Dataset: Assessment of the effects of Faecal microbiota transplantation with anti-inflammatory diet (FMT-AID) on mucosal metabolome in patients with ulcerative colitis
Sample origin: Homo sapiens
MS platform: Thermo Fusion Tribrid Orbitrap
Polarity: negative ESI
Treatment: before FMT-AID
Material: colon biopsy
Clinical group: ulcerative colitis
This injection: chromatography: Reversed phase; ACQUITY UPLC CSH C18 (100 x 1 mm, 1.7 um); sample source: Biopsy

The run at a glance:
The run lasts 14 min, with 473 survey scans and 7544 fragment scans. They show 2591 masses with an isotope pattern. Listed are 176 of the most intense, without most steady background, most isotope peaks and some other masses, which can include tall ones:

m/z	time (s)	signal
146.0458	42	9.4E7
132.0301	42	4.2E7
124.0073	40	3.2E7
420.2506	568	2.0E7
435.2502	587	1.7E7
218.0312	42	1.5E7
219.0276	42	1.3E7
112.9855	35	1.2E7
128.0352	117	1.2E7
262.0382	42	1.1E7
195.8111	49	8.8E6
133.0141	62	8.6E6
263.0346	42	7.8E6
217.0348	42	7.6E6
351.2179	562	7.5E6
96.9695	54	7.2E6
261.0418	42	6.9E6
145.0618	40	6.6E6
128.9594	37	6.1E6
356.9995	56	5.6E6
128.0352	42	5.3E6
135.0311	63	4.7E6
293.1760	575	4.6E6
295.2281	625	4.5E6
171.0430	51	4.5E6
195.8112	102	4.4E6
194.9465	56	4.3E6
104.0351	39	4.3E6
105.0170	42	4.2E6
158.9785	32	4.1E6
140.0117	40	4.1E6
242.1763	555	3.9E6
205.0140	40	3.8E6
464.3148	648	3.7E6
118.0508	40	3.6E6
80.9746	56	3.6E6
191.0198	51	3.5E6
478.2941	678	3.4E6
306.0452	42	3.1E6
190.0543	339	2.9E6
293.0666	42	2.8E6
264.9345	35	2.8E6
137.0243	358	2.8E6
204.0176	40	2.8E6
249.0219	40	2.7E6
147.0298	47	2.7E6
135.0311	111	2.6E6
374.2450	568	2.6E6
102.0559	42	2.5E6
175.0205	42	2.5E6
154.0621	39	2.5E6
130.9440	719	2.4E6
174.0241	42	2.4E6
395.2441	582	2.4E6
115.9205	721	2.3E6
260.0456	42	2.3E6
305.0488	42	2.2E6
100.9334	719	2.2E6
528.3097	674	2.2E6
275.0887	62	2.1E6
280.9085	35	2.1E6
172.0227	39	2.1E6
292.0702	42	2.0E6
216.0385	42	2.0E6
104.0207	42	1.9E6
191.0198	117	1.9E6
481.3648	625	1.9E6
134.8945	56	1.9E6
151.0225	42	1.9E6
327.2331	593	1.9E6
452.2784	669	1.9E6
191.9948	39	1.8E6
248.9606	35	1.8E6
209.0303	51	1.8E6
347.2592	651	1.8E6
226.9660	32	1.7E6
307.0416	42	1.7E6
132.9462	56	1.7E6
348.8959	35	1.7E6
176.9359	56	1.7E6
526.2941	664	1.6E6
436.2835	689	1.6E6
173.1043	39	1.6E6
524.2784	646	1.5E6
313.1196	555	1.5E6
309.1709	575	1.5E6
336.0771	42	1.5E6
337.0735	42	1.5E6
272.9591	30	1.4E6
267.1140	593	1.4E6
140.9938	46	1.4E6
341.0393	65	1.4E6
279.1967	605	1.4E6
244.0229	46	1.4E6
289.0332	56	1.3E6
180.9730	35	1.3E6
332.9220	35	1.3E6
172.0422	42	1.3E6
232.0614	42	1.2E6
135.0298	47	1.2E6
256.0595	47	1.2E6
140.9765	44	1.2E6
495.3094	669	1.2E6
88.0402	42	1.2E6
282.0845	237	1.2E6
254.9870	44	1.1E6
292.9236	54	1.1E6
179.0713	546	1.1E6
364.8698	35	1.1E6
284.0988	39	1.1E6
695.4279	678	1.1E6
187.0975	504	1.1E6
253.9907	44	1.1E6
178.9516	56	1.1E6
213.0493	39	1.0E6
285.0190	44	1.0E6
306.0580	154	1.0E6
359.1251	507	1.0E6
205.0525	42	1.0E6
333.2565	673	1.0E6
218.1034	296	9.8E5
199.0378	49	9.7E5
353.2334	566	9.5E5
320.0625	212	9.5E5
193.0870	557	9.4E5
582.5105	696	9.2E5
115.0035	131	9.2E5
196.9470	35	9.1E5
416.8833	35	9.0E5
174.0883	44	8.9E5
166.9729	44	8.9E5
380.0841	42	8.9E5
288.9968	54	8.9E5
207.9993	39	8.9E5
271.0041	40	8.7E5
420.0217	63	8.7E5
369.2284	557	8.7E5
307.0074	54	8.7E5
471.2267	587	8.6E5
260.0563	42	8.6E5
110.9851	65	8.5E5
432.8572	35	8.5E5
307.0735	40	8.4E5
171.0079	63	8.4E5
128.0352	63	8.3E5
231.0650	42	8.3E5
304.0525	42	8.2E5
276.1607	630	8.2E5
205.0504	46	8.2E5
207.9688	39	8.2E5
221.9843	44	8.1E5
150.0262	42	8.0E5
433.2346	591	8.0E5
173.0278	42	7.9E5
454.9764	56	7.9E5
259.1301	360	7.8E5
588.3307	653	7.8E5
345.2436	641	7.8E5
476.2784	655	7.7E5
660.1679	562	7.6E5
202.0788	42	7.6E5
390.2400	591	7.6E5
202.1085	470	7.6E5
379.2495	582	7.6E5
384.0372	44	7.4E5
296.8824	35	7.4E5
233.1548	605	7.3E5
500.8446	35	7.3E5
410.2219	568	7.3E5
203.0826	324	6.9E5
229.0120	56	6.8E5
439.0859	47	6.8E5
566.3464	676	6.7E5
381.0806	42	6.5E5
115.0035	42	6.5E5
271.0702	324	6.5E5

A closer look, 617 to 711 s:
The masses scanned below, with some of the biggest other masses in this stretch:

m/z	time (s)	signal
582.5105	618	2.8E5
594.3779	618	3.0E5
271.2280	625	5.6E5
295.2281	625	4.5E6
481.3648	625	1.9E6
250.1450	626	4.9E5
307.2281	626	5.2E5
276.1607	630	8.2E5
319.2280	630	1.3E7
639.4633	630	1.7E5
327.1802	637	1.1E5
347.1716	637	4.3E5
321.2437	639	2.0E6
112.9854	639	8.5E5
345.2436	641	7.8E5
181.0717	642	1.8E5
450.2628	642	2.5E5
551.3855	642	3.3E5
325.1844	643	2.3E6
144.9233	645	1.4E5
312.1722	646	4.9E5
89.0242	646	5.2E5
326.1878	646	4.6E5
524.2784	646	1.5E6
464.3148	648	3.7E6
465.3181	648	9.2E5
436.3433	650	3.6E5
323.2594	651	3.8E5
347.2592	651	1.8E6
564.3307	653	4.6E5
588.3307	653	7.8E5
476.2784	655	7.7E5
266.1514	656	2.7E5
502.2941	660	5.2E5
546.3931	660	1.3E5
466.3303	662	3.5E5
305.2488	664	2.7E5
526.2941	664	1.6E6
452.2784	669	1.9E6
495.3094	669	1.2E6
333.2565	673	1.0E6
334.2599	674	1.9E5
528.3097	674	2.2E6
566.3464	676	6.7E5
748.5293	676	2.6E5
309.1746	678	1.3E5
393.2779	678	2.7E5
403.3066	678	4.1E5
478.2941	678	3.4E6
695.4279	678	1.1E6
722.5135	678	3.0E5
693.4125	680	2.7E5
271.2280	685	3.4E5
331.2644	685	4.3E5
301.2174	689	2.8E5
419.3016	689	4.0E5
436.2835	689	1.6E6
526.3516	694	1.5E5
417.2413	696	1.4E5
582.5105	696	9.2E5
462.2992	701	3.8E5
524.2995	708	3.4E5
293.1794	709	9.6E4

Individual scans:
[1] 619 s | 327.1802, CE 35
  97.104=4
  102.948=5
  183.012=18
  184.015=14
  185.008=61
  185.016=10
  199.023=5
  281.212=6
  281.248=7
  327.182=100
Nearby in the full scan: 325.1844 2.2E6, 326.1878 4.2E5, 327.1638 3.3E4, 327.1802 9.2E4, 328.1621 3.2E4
Ion formula probably C18H29O3S-. What was isolated is the M+2 isotope of that ion. The spectrum may be mixed.

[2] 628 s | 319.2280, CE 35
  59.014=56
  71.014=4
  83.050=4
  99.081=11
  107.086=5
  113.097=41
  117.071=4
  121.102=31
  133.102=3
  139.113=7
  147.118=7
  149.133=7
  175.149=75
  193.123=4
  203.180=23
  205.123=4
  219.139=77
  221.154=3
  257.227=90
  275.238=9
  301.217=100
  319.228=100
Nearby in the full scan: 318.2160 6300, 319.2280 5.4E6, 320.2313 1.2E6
FA 20:4;O, C20H32O3, [M-H]- (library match).
Peak formulas, by exact mass: 59.014 C2H3O2-; 71.014 C3H3O2-; 83.050 C5H7O-; 99.081 C6H11O-; 107.086 C8H11-; 113.097 C7H13O-; 117.071 C9H9-; 121.102 C9H13-; 133.102 C10H13-; 139.113 C9H15O-; 147.118 C11H15-; 149.133 C11H17-; 175.149 C13H19-; 193.123 C12H17O2-; 203.180 C15H23-; 205.123 C13H17O2-; 219.139 C14H19O2-; 221.154 C14H21O2- loss of C6H10O; 257.227 C19H29- loss of CH2O3; 275.238 C19H31O- loss of CO2; 301.217 C20H29O2- loss of H2O; 319.228 C20H31O3- precursor

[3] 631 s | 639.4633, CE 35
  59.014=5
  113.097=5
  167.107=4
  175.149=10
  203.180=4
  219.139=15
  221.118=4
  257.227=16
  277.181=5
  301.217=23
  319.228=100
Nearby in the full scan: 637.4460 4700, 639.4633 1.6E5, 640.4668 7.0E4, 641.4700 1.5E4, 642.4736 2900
Comes out with scan 2, and together they fit one molecule, C20H32O3, as [M-H]- there and [2M-H]- here. The ion is then C40H63O6-.
Peak formulas, by exact mass: 59.014 C2H3O2-; 113.097 C7H13O-; 175.149 C13H19-; 219.139 C14H19O2-; 221.118 C13H17O3-; 257.227 C19H29-; 277.181 C17H25O3-; 301.217 C20H29O2-; 319.228 C20H31O3-

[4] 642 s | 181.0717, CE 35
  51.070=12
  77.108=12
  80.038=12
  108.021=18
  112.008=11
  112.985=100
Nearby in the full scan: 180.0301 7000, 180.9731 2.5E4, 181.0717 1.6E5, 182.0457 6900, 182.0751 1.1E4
Ion formula probably C6H13O6-. Some main peaks are unassigned, so the spectrum may be mixed.

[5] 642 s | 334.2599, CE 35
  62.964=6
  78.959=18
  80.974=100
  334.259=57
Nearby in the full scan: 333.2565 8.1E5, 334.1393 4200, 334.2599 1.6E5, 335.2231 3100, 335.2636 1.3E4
Likely formula C18H39O3P ([M-H]-, ion C18H38O3P-). What was isolated is the M+1 isotope of that ion. (p = 0.88)

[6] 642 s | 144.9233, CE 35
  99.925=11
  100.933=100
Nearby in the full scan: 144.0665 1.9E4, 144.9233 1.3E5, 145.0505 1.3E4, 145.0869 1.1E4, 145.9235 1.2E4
Reads as inorganic or metal-containing ion. (p = 0.80)

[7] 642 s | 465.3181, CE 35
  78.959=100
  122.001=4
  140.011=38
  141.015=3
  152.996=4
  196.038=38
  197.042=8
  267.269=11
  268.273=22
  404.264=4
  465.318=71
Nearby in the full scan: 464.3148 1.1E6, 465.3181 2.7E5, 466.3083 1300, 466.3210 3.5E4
Ion formula C23H47NO6P-; adduct and structure open. What was isolated is the M+1 isotope of that ion. (p = 0.98)

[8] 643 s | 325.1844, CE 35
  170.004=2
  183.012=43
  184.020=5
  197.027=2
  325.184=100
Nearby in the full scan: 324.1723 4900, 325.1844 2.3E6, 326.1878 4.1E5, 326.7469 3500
[M-H]- of C18H30O3S; a weak lead is 4-dodecan-6-ylbenzenesulfonic acid, CCCCCCC(CCCCC)c1ccc(S(=O)(=O)O)cc1 or something close to it. (p = 0.52). Likely class: Benzene and substituted derivatives.
Peak formulas, by exact mass: 183.012 C8H7O3S-; 184.020 C8H8O3S-•; 197.027 C9H9O3S-; 325.184 C18H29O3S- precursor

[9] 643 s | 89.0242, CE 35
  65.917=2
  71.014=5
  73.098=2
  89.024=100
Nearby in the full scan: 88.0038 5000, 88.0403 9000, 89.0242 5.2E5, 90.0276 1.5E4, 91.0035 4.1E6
[M-H]- of C3H6O3; best candidate, uncertain: Lactic acid, CC(O)C(=O)O. A better scan would help confirm this. (p = 0.67).
Possible structures for C3H6O3 [M-H]- (probability): Lactic acid, CC(O)C(=O)O (67%); Dihydroxyacetone, O=C(CO)CO (7%); none of these (26%)
Peak formulas, by exact mass: 71.014 C3H3O2- loss of H2O; 89.024 C3H5O3- precursor

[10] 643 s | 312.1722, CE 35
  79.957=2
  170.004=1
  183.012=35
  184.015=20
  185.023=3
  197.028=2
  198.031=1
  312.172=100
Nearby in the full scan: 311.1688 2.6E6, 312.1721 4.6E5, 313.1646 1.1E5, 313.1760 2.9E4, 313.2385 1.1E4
Likely formula C17H28O3S ([M-H]-, ion C17H27O3S-). What was isolated is the M+1 isotope of that ion. (p = 0.93)

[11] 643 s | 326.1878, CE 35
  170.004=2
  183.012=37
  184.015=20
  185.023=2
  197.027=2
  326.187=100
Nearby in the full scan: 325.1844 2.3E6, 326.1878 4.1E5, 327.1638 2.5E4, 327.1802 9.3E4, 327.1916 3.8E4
Likely formula C18H30O3S ([M-H]-, ion C18H29O3S-). What was isolated is the M+1 isotope of that ion. (p = 0.93)

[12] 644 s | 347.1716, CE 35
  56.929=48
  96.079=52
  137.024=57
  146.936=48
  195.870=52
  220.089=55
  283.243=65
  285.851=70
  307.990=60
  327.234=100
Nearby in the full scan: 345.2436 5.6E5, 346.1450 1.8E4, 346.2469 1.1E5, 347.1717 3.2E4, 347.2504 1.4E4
Ion formula probably C16H27O8-. A better scan would help confirm this. Some main peaks are unassigned, so the spectrum may be mixed.

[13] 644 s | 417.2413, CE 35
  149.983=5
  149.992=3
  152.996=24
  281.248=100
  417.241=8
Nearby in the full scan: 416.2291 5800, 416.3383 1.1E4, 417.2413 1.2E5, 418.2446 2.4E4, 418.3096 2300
Ranked ion formulas (unconfirmed): C21H38O6P-, score 0.86. The first would be C21H39O6P as [M-H]-. Assuming C21H38O6P-: fragments: 281.248 C18H33O2-, 152.996 C3H6O5P-. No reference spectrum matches.

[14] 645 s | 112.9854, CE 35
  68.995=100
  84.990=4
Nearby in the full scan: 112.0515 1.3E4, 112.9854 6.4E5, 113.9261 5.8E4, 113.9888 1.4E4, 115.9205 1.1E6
[M-H]- of C2HF3O2, probably Trifluoroacetic acid, O=C(O)C(F)(F)F. (p = 0.81).
Possible structures for C2HF3O2 [M-H]- (probability): Trifluoroacetic acid, O=C(O)C(F)(F)F (81%); none of these (19%)
Peak formulas, by exact mass: 68.995 CF3- loss of CO2

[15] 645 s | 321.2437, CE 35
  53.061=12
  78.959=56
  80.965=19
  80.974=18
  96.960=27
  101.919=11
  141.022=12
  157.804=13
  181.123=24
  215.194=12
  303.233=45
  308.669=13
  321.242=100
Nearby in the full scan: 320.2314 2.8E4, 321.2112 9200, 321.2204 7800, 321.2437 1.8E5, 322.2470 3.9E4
Ion formula probably C20H33O3-.

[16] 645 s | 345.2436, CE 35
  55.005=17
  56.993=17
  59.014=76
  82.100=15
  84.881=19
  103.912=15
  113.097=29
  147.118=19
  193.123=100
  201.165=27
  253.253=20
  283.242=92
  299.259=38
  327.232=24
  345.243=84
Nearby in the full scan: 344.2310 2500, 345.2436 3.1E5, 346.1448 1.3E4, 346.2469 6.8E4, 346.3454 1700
A weak lead: FA 22:5;O, C22H34O3, [M-H]-. (p = 0.69).
Peak formulas, by exact mass: 59.014 C2H3O2-; 113.097 C7H13O-; 147.118 C11H15-; 193.123 C12H17O2-; 201.165 C15H21-; 283.242 C21H31- loss of CH2O3; 327.232 C22H31O2- loss of H2O; 345.243 C22H33O3- precursor

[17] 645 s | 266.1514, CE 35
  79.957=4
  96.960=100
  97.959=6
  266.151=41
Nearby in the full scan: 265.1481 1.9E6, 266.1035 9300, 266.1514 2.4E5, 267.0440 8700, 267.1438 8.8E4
[M-H]- of C12H26O4S; a weak lead is Dodecyl sulfate, CCCCCCCCCCCCOS(=O)(=O)O or something close to it. What was isolated is the M+1 isotope of that ion. (p = 0.66)

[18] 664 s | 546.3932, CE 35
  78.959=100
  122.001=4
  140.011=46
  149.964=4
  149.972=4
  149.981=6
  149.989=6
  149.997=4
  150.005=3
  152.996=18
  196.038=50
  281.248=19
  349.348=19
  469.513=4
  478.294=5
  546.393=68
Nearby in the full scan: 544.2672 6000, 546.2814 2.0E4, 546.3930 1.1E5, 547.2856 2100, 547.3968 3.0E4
Ion formula C29H57NO6P-; adduct and structure open. (p = 0.99).
Peak formulas, by exact mass: 78.959 O3P-; 122.001 C2H5NO3P-; 140.011 C2H7NO4P-; 152.996 C3H6O5P-; 196.038 C5H11NO5P-; 281.248 C18H33O2-; 349.348 C24H45O-; 546.393 C29H57NO6P- precursor

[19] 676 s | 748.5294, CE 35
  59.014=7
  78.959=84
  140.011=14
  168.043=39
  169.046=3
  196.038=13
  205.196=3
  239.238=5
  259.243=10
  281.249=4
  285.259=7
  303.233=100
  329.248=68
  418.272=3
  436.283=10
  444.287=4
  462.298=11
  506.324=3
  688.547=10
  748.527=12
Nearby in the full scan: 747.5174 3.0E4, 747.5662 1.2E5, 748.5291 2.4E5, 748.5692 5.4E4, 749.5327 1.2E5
Lipid PE O-38:6 (C43H76NO7P, [M-H]-); chains and positions are not fixed. (p = 0.97).
Peak formulas, by exact mass: 59.014 C2H3O2-; 78.959 O3P-; 140.011 C2H7NO4P-; 168.043 C4H11NO4P-; 196.038 C5H11NO5P-; 239.238 C16H31O-; 259.243 C19H31-; 285.259 C21H33-; 303.233 C20H31O2-; 329.248 C22H33O2-; 436.283 C21H43NO6P-; 462.298 C23H45NO6P-; 748.527 C43H75NO7P- precursor

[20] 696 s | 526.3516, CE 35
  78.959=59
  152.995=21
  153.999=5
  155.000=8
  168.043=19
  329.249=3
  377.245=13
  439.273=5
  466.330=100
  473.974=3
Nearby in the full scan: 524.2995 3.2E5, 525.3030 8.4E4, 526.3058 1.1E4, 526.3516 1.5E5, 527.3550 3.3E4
A weak lead: LPC O-16:0, C24H52NO6P, [M+HCOO]-. (p = 0.55).
Peak formulas, by exact mass: 78.959 O3P-; 152.995 C3H6O5P-; 168.043 C4H11NO4P-; 377.245 C19H38O5P-; 466.330 C23H49NO6P- loss of C2H4O2

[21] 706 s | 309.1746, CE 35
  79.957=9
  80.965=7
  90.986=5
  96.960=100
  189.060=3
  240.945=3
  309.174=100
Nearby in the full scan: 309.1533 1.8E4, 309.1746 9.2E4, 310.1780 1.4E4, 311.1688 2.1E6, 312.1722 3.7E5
Likely formula C14H30O5S ([M-H]-, ion C14H29O5S-). (p = 0.78). Likely class: Organic sulfuric acids and derivatives.
Peak formulas, by exact mass: 80.965 HO3S-; 90.986 C2H3O2S-; 96.960 HO4S-; 309.174 C14H29O5S- precursor

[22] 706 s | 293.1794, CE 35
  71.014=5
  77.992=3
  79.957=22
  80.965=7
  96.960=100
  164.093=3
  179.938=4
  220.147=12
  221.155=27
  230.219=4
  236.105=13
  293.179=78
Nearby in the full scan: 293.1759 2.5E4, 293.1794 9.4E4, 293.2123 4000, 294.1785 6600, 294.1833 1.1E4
[M-H]- of C14H30O4S; a weak lead is Myristyl sulfate, CCCCCCCCCCCCCCOS(=O)(=O)O or something close to it. (p = 0.51).
Peak formulas, by exact mass: 71.014 C3H3O2-; 80.965 HO3S-; 96.960 HO4S-; 221.155 C14H21O2-; 293.179 C14H29O4S- precursor

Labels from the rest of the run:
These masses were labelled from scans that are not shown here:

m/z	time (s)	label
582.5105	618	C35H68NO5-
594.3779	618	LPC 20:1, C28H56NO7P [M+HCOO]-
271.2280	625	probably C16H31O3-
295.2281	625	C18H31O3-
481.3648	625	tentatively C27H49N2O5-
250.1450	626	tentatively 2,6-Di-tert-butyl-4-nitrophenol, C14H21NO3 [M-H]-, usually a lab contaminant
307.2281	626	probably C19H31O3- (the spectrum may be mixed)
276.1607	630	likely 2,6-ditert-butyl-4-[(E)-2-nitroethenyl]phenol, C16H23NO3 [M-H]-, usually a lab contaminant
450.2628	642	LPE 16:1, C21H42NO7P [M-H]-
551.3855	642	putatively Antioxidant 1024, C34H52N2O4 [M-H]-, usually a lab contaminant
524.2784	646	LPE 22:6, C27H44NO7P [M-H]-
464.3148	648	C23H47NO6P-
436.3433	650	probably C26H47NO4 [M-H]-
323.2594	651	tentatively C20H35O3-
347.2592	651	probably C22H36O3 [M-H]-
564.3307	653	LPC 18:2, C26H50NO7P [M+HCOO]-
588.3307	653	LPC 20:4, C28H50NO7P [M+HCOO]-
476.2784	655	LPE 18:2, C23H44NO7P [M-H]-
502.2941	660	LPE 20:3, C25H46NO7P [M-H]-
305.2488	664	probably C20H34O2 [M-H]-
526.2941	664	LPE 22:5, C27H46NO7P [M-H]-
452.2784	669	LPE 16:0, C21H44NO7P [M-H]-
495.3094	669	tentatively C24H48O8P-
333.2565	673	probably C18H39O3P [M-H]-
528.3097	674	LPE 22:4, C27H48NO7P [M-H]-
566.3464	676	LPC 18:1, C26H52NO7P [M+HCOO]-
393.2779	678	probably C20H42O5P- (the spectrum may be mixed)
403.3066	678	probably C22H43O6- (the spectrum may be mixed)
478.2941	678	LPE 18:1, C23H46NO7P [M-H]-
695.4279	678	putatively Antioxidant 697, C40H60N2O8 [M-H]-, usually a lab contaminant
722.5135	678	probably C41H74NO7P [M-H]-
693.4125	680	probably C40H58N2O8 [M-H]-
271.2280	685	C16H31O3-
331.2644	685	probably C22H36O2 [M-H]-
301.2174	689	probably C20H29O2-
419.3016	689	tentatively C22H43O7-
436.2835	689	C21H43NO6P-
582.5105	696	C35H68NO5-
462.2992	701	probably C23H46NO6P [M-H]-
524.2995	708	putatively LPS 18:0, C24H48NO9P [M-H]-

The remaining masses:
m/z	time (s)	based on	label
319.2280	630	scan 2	putatively FA 20:4;O, C20H32O3 [M-H]-
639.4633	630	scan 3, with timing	probably [2M-H]- of the molecule that gives 319.2280 (putatively FA 20:4;O)
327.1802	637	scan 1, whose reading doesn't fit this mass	unknown
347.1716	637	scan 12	tentatively C16H27O8- (the spectrum may be mixed)
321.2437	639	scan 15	tentatively C20H33O3-
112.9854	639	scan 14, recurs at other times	likely Trifluoroacetic acid, C2HF3O2 [M-H]-, usually a lab contaminant (perhaps background, or a peak's tail)
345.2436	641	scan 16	tentatively FA 22:5;O, C22H34O3 [M-H]-
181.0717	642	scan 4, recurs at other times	tentatively C6H13O6- (the spectrum may be mixed) (perhaps background, or a peak's tail)
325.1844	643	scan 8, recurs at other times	tentatively 4-dodecan-6-ylbenzenesulfonic acid or an isomer, C18H30O3S [M-H]-, usually a lab contaminant (perhaps background, or a peak's tail)
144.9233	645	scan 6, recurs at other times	probably an inorganic or metal-containing ion (perhaps background, or a peak's tail)
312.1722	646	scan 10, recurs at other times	perhaps an isotope peak of C17H27O3S- (perhaps background, or a peak's tail)
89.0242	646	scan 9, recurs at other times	tentatively Lactic acid, C3H6O3 [M-H]- (perhaps background, or a peak's tail)
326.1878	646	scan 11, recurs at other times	perhaps an isotope peak of C18H29O3S- (perhaps background, or a peak's tail)
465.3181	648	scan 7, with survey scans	probably an isotope peak of 464.3148
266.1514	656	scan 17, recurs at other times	perhaps an isotope peak of C12H25O4S- (perhaps background, or a peak's tail)
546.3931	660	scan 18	C29H57NO6P-
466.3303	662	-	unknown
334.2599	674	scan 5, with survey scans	probably an isotope peak of 333.2565
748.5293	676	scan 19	PE O-38:6, C43H76NO7P [M-H]-
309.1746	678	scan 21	probably C14H30O5S [M-H]-
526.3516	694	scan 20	tentatively LPC O-16:0, C24H52NO6P [M+HCOO]-
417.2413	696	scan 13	unknown
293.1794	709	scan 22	tentatively Myristyl sulfate or an isomer, C14H30O4S [M-H]-, usually a lab contaminant

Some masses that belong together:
- At 630 s, 2 masses probably come from one molecule, putatively FA 20:4;O (C20H32O3): 319.2280 [M-H]- and 639.4633 [2M-H]-.